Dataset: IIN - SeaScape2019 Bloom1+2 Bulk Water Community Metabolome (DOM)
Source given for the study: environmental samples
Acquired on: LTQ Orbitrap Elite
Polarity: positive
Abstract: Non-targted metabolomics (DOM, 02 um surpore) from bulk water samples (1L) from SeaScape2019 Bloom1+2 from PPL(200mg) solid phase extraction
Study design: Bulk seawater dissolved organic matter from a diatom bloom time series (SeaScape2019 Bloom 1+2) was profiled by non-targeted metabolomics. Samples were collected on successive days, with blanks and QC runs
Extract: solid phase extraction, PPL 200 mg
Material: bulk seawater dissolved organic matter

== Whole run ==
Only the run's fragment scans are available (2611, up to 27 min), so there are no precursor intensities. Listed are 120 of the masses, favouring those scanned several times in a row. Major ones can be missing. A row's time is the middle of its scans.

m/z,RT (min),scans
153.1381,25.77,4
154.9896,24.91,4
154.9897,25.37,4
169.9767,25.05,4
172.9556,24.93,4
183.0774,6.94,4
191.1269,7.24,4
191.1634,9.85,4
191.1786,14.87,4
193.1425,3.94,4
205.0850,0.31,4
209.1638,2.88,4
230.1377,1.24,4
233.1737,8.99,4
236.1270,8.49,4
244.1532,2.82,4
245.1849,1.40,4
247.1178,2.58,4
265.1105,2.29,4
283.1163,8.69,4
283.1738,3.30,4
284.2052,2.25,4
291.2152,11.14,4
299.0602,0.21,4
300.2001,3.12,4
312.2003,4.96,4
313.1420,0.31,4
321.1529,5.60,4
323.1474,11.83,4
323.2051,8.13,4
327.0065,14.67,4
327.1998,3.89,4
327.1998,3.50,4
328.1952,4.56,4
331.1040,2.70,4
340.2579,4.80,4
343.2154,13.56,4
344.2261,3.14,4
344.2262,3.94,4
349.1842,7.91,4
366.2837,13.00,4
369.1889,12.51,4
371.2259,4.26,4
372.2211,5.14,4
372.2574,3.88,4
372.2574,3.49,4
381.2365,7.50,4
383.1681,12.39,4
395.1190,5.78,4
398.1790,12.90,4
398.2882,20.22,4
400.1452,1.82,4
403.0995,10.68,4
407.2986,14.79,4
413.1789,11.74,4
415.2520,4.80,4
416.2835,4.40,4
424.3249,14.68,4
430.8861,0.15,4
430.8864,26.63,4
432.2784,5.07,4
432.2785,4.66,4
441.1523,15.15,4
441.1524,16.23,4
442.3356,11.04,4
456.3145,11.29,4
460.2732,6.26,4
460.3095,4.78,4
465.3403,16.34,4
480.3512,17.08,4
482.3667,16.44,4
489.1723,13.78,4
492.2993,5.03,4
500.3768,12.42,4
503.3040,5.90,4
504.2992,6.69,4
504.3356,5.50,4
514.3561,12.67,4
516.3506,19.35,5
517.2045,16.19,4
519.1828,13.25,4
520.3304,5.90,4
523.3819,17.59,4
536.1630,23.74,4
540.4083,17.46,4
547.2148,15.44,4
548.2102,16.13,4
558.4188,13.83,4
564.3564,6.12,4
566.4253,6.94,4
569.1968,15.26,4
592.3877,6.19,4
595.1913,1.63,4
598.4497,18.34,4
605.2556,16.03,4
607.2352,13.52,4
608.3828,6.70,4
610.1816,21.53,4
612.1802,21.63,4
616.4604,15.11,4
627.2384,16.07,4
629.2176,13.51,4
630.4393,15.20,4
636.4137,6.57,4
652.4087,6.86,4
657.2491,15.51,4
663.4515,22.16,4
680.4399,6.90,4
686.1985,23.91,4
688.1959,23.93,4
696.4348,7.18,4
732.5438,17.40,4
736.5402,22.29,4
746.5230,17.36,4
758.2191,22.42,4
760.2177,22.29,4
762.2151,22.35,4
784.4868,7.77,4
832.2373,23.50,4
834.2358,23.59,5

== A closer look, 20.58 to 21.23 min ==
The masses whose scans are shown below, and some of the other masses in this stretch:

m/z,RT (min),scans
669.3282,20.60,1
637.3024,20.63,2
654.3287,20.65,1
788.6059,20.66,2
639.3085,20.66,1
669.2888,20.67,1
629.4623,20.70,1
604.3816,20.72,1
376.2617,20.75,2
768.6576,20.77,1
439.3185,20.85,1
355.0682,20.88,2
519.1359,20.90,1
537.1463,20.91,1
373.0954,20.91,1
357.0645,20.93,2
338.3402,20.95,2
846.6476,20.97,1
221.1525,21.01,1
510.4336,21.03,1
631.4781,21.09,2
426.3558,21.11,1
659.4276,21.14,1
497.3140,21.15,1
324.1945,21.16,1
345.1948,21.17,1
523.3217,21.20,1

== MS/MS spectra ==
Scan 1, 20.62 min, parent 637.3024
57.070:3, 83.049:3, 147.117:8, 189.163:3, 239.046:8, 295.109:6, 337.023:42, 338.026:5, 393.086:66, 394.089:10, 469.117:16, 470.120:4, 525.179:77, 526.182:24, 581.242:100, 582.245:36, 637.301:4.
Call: Ion formula probably C33H51O8P2+. Confidence 0.58.
Peak assignments: 147.117 C11H15+; 239.046 C11H12O4P+; 295.109 C15H20O4P+; 337.023 C11H15O8P2+; 393.086 C15H23O8P2+; 469.117 C21H27O8P2+; 525.179 C25H35O8P2+; 581.242 C29H43O8P2+ (loss of C4H8); 637.301 C33H51O8P2+ (precursor)
Structure candidates for C33H50O8P2 [M+H]+, most likely first: CC(C)(C)c1ccc(OP2(=O)OCC3(CO2)COP(=O)(Oc2ccc(C(C)(C)C)cc2C(C)(C)C)OC3)c(C(C)(C)C)c1 (47%); not listed (53%)

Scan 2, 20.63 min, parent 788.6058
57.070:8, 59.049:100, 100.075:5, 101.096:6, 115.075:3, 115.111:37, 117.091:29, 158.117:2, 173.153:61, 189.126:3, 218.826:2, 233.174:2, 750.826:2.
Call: C40H86NO13+; most likely C40H82O13 as [M+NH4]+. No structure assigned. Confidence 0.86. Likely class: Organooxygen compounds.
Peak assignments: 57.070 C4H9+; 59.049 C3H7O+; 101.096 C6H13O+; 115.111 C7H15O+; 117.091 C6H13O2+; 173.153 C10H21O2+
Structure candidates for C40H82O13 [M+NH4]+, most likely first: CCCCOCC(C)OCC(C)OCC(C)OCC(C)OCC(C)OCC(C)OCC(C)OCC(C)OCC(C)OCC(C)OCC(C)OCC(C)O (40%); CCCCOC(C)COC(C)COC(C)COC(C)COC(C)COC(C)COC(C)COC(C)COC(C)COC(C)COC(C)COC(C)CO (26%); not listed (34%)

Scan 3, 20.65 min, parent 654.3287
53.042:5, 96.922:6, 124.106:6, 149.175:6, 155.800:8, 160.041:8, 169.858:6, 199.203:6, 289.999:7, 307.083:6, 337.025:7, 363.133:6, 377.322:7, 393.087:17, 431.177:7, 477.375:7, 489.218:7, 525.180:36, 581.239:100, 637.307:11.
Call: Ion formula probably C33H54NO8P2+.

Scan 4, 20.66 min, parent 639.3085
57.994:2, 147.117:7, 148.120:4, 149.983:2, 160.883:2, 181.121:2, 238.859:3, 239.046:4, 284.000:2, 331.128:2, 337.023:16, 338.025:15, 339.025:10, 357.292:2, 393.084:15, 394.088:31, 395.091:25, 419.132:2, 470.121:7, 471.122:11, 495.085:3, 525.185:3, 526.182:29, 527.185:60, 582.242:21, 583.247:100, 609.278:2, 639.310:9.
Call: Ion formula probably C33H51O8P2+. The selected precursor is its M+2 isotope peak.

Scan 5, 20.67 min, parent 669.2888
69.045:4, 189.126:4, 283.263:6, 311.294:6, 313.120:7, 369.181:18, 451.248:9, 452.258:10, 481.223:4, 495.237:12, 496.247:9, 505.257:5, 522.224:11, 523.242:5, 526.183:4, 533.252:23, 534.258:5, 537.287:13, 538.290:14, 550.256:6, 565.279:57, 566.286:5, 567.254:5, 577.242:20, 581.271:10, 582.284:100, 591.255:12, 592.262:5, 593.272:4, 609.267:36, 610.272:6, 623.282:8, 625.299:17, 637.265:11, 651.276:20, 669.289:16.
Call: Ion formula probably C37H41N4O8+. Confidence 0.65.
Peak assignments: 69.045 C3H5N2+; 452.258 C31H34NO2+; 496.247 C32H34NO4+; 505.257 C31H37O6+; 523.242 C29H35N2O7+; 537.287 C35H39NO4+•; 577.242 C34H33N4O5+ (loss of C3H8O3); 582.284 C36H40NO6+ (loss of CHN3O2); 591.255 C32H37N3O8+•; 625.299 C36H41N4O6+ (loss of CO2); 637.265 C36H37N4O7+ (loss of CH4O); 669.289 C37H41N4O8+ (precursor)

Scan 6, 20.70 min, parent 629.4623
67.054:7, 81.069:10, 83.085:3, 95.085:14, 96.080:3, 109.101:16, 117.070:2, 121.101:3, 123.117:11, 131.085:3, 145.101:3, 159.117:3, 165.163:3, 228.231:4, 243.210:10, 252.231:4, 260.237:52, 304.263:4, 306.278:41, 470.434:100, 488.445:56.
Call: Likely the lipid PE-Cer 32:3;O2 (C34H65N2O6P, [M+H]+). Confidence 0.89.
Peak assignments: 67.054 C5H7+; 81.069 C6H9+; 95.085 C7H11+; 109.101 C8H13+; 123.117 C9H15+; 243.210 C18H27+; 252.231 C16H30NO+; 260.237 C18H30N+; 306.278 C20H36NO+; 470.434 C32H56NO+; 488.445 C32H58NO2+

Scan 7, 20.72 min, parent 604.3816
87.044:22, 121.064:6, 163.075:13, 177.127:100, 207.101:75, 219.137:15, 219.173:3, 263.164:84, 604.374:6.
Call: Likely Cc1cc(CCC(=O)OCCOCCOCCOC(=O)CCc2cc(C)c(O)c(C(C)(C)C)c2)cc(C(C)(C)C)c1O (C34H50O8, [M+NH4]+). Confidence 0.84. Likely class: Benzene and substituted derivatives.
Peak assignments: 87.044 C4H7O2+; 121.064 C8H9O+; 163.075 C10H11O2+; 177.127 C12H17O+; 207.101 C12H15O3+; 219.137 C14H19O2+; 263.164 C16H23O3+
Structure candidates for C34H50O8 [M+NH4]+, most likely first: Cc1cc(CCC(=O)OCCOCCOCCOC(=O)CCc2cc(C)c(O)c(C(C)(C)C)c2)cc(C(C)(C)C)c1O (84%); not listed (16%)

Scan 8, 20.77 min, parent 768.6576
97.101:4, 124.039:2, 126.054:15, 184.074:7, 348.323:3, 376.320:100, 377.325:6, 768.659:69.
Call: Ion formula probably C48H86N3O4+. Confidence 0.57.
Peak assignments: 97.101 C7H13+; 126.054 C6H8NO2+; 376.320 C24H42NO2+; 768.659 C48H86N3O4+ (precursor)

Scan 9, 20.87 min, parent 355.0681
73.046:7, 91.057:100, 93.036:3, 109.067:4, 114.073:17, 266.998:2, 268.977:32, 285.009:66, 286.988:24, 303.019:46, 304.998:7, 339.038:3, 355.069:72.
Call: Likely siloxane background ion. A better scan would help confirm this. Confidence 0.93.

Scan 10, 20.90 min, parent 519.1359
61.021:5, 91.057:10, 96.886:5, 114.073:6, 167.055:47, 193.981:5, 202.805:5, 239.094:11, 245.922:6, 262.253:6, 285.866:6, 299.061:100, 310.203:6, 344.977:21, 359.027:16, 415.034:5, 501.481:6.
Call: Likely siloxane background ion. Confidence 0.95.

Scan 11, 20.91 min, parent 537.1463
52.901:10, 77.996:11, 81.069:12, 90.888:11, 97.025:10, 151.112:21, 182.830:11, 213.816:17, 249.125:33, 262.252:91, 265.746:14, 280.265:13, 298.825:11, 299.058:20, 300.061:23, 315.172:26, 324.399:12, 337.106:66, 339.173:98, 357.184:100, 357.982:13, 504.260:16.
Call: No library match. Formula: undetermined. Small ions: 151.112 C10H15O+, 81.069 C6H9+.

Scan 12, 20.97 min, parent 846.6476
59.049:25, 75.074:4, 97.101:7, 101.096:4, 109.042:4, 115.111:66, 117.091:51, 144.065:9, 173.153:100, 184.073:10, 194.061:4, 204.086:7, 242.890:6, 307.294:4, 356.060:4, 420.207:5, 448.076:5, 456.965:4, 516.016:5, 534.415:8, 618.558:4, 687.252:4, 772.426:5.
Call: C43H92NO14+; most likely C43H88O14 as [M+NH4]+. No structure assigned. Confidence 0.79. Likely class: Organooxygen compounds.
Peak assignments: 59.049 C3H7O+; 97.101 C7H13+; 101.096 C6H13O+; 115.111 C7H15O+; 117.091 C6H13O2+; 173.153 C10H21O2+; 204.086 C8H14NO5+
Structure candidates for C43H88O14 [M+NH4]+, most likely first: CCCCOCC(C)OCC(C)OCC(C)OCC(C)OCC(C)OCC(C)OCC(C)OCC(C)OCC(C)OCC(C)OCC(C)OCC(C)OCC(C)O (in silico) (17%); CCCCOC(C)COC(C)COC(C)COC(C)COC(C)COC(C)COC(C)COC(C)COC(C)COC(C)COC(C)COC(C)COC(C)CO (9%); not listed (74%)

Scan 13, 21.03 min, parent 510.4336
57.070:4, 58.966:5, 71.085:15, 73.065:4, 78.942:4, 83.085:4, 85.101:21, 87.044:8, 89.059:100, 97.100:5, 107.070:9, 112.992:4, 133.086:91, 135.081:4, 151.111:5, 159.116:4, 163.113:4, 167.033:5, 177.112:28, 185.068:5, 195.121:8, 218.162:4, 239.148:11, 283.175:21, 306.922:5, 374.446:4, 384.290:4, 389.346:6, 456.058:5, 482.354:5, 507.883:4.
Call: Tentatively CCCCCCCCCCCCCCCOCCOCCOCCOCCOCCOCCO or a related isomer (C27H56O7, [M+NH4]+). Confidence 0.62. Likely class: Organooxygen compounds.
Peak assignments: 57.070 C4H9+; 71.085 C5H11+; 83.085 C6H11+; 85.101 C6H13+; 87.044 C4H7O2+; 97.100 C7H13+; 107.070 C4H11O3+; 135.081 C9H11O+; 151.111 C10H15O+; 159.116 C12H15+; 195.121 C8H19O5+; 239.148 C10H23O6+; 283.175 C12H27O7+

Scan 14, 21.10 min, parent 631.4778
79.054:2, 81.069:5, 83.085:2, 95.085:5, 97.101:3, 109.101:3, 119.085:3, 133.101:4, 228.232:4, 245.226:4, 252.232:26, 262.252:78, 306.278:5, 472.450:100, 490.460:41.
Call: Likely the lipid PE-Cer 32:2;O2 (C34H67N2O6P, [M+H]+). Confidence 0.73.
Peak assignments: 81.069 C6H9+; 95.085 C7H11+; 245.226 C18H29+; 252.232 C16H30NO+; 262.252 C18H32N+; 306.278 C20H36NO+; 472.450 C32H58NO+; 490.460 C32H60NO2+

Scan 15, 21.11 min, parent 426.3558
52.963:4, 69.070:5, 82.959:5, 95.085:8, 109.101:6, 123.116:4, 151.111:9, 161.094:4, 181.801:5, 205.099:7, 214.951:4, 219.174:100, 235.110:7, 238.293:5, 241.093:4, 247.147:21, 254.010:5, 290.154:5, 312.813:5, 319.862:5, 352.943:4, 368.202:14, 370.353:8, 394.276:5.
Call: Ion formula probably C25H48NO4+. Confidence 0.86.
Peak assignments: 69.070 C5H9+; 95.085 C7H11+; 109.101 C8H13+; 123.116 C9H15+; 151.111 C10H15O+; 219.174 C15H23O+
Structure candidates for C25H44O4 [M+NH4]+, most likely first: CC(O)CCCCCC(O)C(C)OC1CCC2=CC(=O)C(C(C)C)CC2(C)C1C (10%); CC(O)CCCCCC(O)C(C)OC1CC=C2CC(=O)C(C(C)C)CC2(C)C1C (8%); Diacarnoxide a, C=C1CCCC(C)(C)C1CCC(C)CCCC1(C)CCC(C(C)C(=O)OC)OO1 (4%); not listed (78%)

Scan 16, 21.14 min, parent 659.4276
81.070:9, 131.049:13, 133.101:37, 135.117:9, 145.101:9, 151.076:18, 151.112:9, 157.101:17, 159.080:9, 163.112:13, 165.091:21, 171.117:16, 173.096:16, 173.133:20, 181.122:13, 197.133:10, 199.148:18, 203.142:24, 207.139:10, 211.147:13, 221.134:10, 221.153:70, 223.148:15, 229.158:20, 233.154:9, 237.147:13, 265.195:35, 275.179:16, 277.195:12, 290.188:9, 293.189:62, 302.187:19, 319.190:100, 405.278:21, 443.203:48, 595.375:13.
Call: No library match. Ranked ion formulas (unconfirmed): C42H59O6+ 0.61. If right, neutral C42H58O6, [M+H]+. Under C42H59O6+: peaks explained: 595.375 C40H51O4+, 405.278 C28H37O2+, 319.190 C19H27O4+, 293.189 C21H25O+, 277.195 C21H25+, 275.179 C21H23+, 265.195 C20H25+, 237.147 C14H21O3+, 233.154 C15H21O2+, 229.158 C16H21O+, 223.148 C17H19+, 221.153 C14H21O2+, 211.147 C16H19+, 203.142 C14H19O+, 199.148 C15H19+, 197.133 C15H17+, 181.122 C11H17O2+, 173.133 C13H17+, 173.096 C12H13O+, 171.117 C13H15+, 165.091 C10H13O2+, 163.112 C11H15O+, 159.080 C11H11O+, 157.101 C12H13+, 151.112 C10H15O+, 151.076 C9H11O2+, 145.101 C11H13+, 135.117 C10H15+, 133.101 C10H13+, 131.049 C9H7O+, 81.070 C6H9+.

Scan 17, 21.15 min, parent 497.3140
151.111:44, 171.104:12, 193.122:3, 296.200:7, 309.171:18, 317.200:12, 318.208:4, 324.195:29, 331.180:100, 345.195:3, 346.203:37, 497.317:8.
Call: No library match. Ranked ion formulas (unconfirmed): C33H41N2O2+ 0.88. If right, neutral C33H40N2O2, [M+H]+. Under C33H41N2O2+: fragment formulas: 331.180 C22H23N2O+, 324.195 C21H26NO2+, 317.200 C22H25N2+, 296.200 C20H26NO+, 151.111 C10H15O+.

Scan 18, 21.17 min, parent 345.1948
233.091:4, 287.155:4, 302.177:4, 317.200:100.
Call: C23H25N2O+; most likely C23H24N2O as [M+H]+. No structure assigned. Confidence 0.72.
Peak assignments: 317.200 C22H25N2+ (loss of CO)

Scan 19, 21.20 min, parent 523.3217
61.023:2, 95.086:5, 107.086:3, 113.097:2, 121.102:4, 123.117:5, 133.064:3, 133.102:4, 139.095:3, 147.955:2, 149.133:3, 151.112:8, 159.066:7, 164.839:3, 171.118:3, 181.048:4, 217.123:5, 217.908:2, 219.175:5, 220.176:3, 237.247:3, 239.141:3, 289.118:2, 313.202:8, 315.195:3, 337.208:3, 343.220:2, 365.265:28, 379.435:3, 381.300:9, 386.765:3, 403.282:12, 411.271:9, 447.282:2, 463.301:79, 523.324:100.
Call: C27H48NaO8+; most likely C27H48O8 as [M+Na]+. No structure assigned. Confidence 0.93.
Peak assignments: 95.086 C7H11+; 121.102 C9H13+; 123.117 C9H15+; 133.102 C10H13+; 151.112 C10H15O+; 181.048 C9H9O4+; 365.265 C20H38NaO4+; 381.300 C23H41O4+; 403.282 C23H40NaO4+; 411.271 C21H40NaO6+; 463.301 C25H44NaO6+ (loss of C2H4O2); 523.324 C27H48NaO8+ (precursor)

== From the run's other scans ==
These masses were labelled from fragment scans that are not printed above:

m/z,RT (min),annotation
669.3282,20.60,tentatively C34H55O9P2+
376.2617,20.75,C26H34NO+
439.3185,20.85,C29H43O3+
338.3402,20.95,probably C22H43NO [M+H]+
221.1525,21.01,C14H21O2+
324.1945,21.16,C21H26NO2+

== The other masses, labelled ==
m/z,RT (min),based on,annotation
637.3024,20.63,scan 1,tentatively C33H51O8P2+
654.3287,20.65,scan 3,tentatively C33H54NO8P2+
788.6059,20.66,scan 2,probably C40H82O13 [M+NH4]+
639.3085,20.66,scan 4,perhaps an isotope peak of C33H51O8P2+
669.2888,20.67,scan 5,tentatively C37H41N4O8+
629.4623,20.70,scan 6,"likely PE-Cer 32:3;O2, C34H65N2O6P [M+H]+"
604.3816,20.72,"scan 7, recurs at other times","likely Cc1cc(CCC(=O)OCCOCCOCCOC(=O)CCc2cc(C)c(O)c(C(C)(C)C)c2)cc(C(C)(C)C)c1O, C34H50O8 [M+NH4]+, usually a lab contaminant (perhaps background, or a peak's tail)"
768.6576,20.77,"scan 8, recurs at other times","tentatively C48H86N3O4+ (perhaps background, or a peak's tail)"
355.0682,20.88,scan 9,probably a siloxane background ion
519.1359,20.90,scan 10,probably a siloxane background ion
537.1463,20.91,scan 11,unknown
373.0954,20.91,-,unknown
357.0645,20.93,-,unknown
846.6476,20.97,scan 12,probably C43H88O14 [M+NH4]+
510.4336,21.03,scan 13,"tentatively CCCCCCCCCCCCCCCOCCOCCOCCOCCOCCOCCO or an isomer, C27H56O7 [M+NH4]+, usually a lab contaminant"
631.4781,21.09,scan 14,"likely PE-Cer 32:2;O2, C34H67N2O6P [M+H]+"
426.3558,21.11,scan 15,tentatively C25H48NO4+
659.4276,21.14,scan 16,unknown
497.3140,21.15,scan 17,unknown
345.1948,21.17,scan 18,probably C23H24N2O [M+H]+
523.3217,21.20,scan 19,probably C27H48O8 [M+Na]+